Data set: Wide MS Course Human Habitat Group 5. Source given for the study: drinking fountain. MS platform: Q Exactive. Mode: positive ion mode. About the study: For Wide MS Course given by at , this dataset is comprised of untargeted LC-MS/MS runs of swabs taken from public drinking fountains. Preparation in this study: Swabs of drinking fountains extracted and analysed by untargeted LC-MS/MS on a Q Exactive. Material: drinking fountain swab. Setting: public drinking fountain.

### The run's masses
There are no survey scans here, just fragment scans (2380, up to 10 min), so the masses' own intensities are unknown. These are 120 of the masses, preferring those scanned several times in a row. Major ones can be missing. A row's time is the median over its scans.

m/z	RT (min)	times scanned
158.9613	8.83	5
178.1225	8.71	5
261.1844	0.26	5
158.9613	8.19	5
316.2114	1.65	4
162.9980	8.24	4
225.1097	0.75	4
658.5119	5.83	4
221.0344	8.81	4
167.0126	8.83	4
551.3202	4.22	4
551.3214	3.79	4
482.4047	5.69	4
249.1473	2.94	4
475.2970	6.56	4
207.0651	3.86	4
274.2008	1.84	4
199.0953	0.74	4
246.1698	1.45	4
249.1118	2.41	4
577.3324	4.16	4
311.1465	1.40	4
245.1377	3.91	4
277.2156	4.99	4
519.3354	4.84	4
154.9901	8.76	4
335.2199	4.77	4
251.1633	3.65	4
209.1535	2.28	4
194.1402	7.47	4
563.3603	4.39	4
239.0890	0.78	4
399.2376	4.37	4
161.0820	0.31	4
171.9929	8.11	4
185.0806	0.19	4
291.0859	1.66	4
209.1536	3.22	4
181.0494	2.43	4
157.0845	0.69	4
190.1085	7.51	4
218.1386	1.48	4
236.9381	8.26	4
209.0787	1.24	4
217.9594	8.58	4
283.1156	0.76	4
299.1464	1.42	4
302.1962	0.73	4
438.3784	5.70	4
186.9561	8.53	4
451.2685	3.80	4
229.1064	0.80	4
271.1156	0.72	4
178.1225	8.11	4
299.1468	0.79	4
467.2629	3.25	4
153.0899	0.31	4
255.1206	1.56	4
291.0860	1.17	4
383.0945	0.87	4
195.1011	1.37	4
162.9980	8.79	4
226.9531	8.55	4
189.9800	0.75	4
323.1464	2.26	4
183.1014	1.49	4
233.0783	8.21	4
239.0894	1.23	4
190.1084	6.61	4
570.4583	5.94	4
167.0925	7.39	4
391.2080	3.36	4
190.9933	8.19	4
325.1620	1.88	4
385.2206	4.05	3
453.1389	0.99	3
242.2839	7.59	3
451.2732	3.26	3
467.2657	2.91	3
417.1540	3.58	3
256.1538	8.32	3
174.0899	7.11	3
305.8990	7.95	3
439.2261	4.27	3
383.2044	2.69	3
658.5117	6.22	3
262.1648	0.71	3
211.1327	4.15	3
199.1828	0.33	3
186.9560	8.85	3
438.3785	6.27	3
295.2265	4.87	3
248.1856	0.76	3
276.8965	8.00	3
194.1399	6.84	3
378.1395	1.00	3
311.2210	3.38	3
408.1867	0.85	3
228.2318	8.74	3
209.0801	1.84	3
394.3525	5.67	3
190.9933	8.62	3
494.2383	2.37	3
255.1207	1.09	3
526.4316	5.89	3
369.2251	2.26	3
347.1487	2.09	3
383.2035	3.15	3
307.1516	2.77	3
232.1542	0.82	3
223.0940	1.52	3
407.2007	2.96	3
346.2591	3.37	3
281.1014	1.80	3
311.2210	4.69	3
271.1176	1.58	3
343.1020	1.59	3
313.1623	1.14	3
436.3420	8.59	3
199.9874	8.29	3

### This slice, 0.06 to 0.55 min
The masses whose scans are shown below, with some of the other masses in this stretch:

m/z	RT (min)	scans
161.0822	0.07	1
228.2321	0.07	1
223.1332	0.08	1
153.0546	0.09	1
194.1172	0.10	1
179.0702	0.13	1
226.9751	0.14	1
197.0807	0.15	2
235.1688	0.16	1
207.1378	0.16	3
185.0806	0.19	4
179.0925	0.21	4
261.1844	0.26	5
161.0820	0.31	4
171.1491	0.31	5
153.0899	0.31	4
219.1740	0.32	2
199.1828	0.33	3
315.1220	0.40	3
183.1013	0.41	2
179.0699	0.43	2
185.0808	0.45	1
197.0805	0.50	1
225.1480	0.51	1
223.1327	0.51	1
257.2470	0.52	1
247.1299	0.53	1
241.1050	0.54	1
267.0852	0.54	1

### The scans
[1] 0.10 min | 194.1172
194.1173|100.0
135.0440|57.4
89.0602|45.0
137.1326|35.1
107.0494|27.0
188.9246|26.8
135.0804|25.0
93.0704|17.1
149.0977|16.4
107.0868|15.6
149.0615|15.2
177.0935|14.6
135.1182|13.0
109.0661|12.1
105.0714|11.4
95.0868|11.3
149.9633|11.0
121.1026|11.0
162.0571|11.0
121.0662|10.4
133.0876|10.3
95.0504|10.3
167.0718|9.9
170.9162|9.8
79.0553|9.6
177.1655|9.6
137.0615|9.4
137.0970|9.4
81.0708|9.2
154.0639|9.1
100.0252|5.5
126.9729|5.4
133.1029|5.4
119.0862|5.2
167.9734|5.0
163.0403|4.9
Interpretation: The ion is C11H16NO2+.

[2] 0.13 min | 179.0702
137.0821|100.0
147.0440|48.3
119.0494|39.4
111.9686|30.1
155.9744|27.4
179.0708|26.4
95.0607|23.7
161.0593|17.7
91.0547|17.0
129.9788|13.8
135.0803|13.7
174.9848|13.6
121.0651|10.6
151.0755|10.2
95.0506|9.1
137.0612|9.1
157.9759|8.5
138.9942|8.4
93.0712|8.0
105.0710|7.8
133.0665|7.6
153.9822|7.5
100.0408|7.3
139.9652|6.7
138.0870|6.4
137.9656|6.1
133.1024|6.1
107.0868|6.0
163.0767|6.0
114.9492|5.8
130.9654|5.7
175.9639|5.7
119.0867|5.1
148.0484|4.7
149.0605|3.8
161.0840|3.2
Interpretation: Likely formula C10H10O3 ([M+H]+, ion C10H11O3+).

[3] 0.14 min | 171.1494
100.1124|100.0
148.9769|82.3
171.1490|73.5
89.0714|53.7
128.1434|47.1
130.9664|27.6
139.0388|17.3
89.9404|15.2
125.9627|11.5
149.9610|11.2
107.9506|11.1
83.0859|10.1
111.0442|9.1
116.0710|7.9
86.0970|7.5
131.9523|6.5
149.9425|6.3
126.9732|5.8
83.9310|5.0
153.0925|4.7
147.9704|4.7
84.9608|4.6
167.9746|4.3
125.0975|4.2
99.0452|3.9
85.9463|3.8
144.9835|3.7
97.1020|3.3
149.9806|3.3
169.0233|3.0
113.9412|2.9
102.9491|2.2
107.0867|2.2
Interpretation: Likely formula C9H18N2O ([M+H]+, ion C9H19N2O+).
Peak formulas, by exact mass: m/z 83.0859 C6H11+; m/z 86.0970 C5H12N+; m/z 89.0714 C3H9N2O+; m/z 100.1124 C6H14N+; m/z 128.1434 C8H18N+; m/z 171.1490 precursor
Chance of each structure for C9H18N2O [M+H]+: 2-amino-N-cyclohexylpropanamide, CC(N)C(=O)NC1CCCCC1 12%; 1-Cyclohexyl-3-ethylurea, CCNC(=O)NC1CCCCC1 11%; something else 77%

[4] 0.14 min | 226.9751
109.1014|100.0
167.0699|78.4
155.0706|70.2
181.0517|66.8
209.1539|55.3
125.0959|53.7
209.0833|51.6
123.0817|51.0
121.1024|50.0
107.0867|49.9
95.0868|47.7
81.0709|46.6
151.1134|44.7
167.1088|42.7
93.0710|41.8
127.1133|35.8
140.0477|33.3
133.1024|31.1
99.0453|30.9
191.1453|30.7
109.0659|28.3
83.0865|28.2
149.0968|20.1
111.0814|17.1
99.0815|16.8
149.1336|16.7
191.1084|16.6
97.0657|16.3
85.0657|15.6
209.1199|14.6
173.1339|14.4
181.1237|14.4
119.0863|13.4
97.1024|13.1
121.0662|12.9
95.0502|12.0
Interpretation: Reads as inorganic or metal-containing ion. A better scan would help confirm this.

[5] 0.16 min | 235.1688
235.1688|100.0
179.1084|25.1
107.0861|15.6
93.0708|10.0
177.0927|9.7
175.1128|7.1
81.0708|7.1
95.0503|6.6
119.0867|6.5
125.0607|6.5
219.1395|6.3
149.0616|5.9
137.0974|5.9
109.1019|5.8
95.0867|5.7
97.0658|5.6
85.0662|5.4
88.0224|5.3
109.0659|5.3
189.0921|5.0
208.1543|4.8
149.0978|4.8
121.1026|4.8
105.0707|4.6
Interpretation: The ion is C15H23O2+.

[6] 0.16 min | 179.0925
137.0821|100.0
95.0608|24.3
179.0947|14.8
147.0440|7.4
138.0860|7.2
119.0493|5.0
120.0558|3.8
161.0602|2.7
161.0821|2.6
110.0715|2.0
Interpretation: Best ion formula, uncertain: C8H11N4O+.
Peak formulas, by exact mass: m/z 95.0608 C5H7N2+; m/z 137.0821 C6H9N4+; m/z 179.0947 precursor

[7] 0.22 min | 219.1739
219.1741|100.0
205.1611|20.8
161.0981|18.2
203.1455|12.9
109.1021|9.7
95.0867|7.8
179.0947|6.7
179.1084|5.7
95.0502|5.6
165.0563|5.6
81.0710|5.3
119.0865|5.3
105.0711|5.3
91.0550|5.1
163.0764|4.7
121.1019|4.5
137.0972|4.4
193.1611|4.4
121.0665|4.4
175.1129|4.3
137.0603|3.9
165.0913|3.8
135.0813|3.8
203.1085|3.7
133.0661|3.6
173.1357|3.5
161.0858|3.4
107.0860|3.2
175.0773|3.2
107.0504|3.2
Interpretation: Best ion formula, uncertain: C15H23O+.

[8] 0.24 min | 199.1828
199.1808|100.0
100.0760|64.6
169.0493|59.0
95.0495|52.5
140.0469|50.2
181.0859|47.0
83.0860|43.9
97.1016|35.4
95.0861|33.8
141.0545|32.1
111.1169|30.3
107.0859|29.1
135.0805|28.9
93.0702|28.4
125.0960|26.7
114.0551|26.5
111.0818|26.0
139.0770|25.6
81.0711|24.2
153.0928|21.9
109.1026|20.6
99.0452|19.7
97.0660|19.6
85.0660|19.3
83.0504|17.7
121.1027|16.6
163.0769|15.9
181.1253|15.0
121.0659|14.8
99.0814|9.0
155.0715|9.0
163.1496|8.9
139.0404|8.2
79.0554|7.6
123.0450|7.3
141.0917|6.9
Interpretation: By mass alone: 100.0760 C5H10NO+, 97.1016 C7H13+, 95.0861 C7H11+, 83.0860 C6H11+.

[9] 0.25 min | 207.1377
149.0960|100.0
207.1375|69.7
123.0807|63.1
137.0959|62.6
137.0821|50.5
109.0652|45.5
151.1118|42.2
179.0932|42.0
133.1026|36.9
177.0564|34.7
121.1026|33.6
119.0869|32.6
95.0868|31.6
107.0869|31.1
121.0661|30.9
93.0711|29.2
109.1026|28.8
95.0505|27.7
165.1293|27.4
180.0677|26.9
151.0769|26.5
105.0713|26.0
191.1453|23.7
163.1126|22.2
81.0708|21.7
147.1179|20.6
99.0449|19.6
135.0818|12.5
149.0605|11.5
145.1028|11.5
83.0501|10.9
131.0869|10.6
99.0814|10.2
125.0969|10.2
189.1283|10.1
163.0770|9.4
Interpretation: Likely formula C13H18O2 ([M+H]+, ion C13H19O2+).

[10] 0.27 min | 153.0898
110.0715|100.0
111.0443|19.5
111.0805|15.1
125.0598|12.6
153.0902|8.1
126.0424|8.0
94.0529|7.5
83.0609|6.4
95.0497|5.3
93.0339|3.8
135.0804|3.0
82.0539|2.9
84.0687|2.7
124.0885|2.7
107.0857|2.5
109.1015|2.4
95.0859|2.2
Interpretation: Likely formula C9H12O2 ([M+H]+, ion C9H13O2+).

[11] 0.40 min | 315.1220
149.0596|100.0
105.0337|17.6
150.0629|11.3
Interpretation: [M+H]+ of C18H18O5; probably Diethylene glycol dibenzoate, O=C(OCCOCCOC(=O)c1ccccc1)c1ccccc1 or a near isomer.
Peak formulas, by exact mass: m/z 105.0337 C7H5O+; m/z 149.0596 C9H9O2+
Chance of each structure for C18H18O5 [M+H]+: Diethylene glycol dibenzoate, O=C(OCCOCCOC(=O)c1ccccc1)c1ccccc1 42%; something else 58%

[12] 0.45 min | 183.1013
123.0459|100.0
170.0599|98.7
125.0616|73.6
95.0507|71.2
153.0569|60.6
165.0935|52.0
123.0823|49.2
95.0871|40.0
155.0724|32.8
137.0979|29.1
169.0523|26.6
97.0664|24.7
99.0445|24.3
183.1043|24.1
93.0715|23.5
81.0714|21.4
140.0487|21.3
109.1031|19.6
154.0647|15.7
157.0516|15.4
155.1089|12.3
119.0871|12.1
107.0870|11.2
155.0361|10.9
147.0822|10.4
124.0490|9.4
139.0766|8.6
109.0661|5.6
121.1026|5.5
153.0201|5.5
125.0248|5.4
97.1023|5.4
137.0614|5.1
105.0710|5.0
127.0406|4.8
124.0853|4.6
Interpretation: The ion is C10H15O3+. A better scan would help confirm this. Some main peaks are unassigned, so the spectrum may be mixed.

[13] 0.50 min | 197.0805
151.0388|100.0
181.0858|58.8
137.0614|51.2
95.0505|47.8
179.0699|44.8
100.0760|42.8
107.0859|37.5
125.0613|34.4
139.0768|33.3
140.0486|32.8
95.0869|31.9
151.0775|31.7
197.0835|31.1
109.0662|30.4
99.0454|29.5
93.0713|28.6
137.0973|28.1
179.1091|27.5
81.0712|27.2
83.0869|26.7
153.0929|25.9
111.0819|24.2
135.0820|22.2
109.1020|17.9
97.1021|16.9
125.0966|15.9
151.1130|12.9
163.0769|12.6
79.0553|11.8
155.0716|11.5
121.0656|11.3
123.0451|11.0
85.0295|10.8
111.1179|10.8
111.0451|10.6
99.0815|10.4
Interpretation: The ion is C10H13O4+. A better scan would help confirm this.

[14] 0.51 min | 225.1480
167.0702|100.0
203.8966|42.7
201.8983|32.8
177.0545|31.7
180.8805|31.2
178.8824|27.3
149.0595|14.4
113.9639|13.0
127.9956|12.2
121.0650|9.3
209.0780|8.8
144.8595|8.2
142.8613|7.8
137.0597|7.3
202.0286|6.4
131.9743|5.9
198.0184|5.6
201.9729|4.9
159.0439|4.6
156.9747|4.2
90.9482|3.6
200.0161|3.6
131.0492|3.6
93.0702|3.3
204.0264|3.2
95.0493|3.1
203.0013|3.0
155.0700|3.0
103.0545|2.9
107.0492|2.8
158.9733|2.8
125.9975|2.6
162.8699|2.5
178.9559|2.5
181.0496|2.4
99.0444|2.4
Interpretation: Best ion formula, uncertain: C13H21O3+. A better scan would help confirm this. Some main peaks are unassigned, so the spectrum may be mixed.

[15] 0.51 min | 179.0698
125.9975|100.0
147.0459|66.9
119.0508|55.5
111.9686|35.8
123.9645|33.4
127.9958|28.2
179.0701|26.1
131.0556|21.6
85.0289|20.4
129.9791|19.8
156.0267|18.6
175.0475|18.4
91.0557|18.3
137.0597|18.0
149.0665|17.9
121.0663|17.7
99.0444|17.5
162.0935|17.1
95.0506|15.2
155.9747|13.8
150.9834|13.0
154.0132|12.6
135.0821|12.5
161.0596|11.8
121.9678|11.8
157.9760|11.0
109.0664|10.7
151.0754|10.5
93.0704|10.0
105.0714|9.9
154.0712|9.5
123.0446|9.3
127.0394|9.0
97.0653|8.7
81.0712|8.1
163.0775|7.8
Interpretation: Best ion formula, uncertain: C10H11O3+. Some main peaks are unassigned, so the spectrum may be mixed.

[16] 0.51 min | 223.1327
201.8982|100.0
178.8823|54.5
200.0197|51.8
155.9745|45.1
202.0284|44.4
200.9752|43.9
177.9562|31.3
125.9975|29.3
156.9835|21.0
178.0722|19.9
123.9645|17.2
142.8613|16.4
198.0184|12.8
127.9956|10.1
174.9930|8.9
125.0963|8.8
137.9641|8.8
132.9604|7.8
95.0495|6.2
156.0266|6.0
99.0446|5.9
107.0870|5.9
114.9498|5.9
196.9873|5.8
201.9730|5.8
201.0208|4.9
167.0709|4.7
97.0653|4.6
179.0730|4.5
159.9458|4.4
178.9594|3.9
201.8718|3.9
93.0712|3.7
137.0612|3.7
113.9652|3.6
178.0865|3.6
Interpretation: Best ion formula, uncertain: C13H19O3+. Some main peaks are unassigned, so the spectrum may be mixed.

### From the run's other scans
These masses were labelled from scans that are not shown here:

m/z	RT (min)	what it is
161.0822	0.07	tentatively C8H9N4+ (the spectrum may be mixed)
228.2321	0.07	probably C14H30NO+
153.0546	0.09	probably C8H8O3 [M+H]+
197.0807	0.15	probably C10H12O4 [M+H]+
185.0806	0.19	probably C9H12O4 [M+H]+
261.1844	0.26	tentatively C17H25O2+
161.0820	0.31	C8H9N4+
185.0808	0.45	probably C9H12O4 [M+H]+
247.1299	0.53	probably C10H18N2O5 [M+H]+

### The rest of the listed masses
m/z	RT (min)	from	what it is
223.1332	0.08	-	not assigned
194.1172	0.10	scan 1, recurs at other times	probably C11H16NO2+ (perhaps background, or a peak's tail)
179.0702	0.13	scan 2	probably C10H10O3 [M+H]+
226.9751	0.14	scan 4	probably an inorganic or metal-containing ion
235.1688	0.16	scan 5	probably C15H23O2+
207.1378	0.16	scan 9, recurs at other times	probably C13H18O2 [M+H]+ (perhaps background, or a peak's tail)
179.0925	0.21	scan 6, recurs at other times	tentatively C8H11N4O+ (perhaps background, or a peak's tail)
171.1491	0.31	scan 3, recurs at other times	probably C9H18N2O [M+H]+ (perhaps background, or a peak's tail)
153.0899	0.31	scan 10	probably C9H12O2 [M+H]+
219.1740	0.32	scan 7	tentatively C15H23O+
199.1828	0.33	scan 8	not assigned
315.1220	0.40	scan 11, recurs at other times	likely Diethylene glycol dibenzoate or an isomer, C18H18O5 [M+H]+, usually a lab contaminant (perhaps background, or a peak's tail)
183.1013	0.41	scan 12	probably C10H15O3+ (the spectrum may be mixed)
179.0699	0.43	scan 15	tentatively C10H11O3+ (the spectrum may be mixed)
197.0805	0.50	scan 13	probably C10H13O4+
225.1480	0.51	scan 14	tentatively C13H21O3+ (the spectrum may be mixed)
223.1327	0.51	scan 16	tentatively C13H19O3+ (the spectrum may be mixed)
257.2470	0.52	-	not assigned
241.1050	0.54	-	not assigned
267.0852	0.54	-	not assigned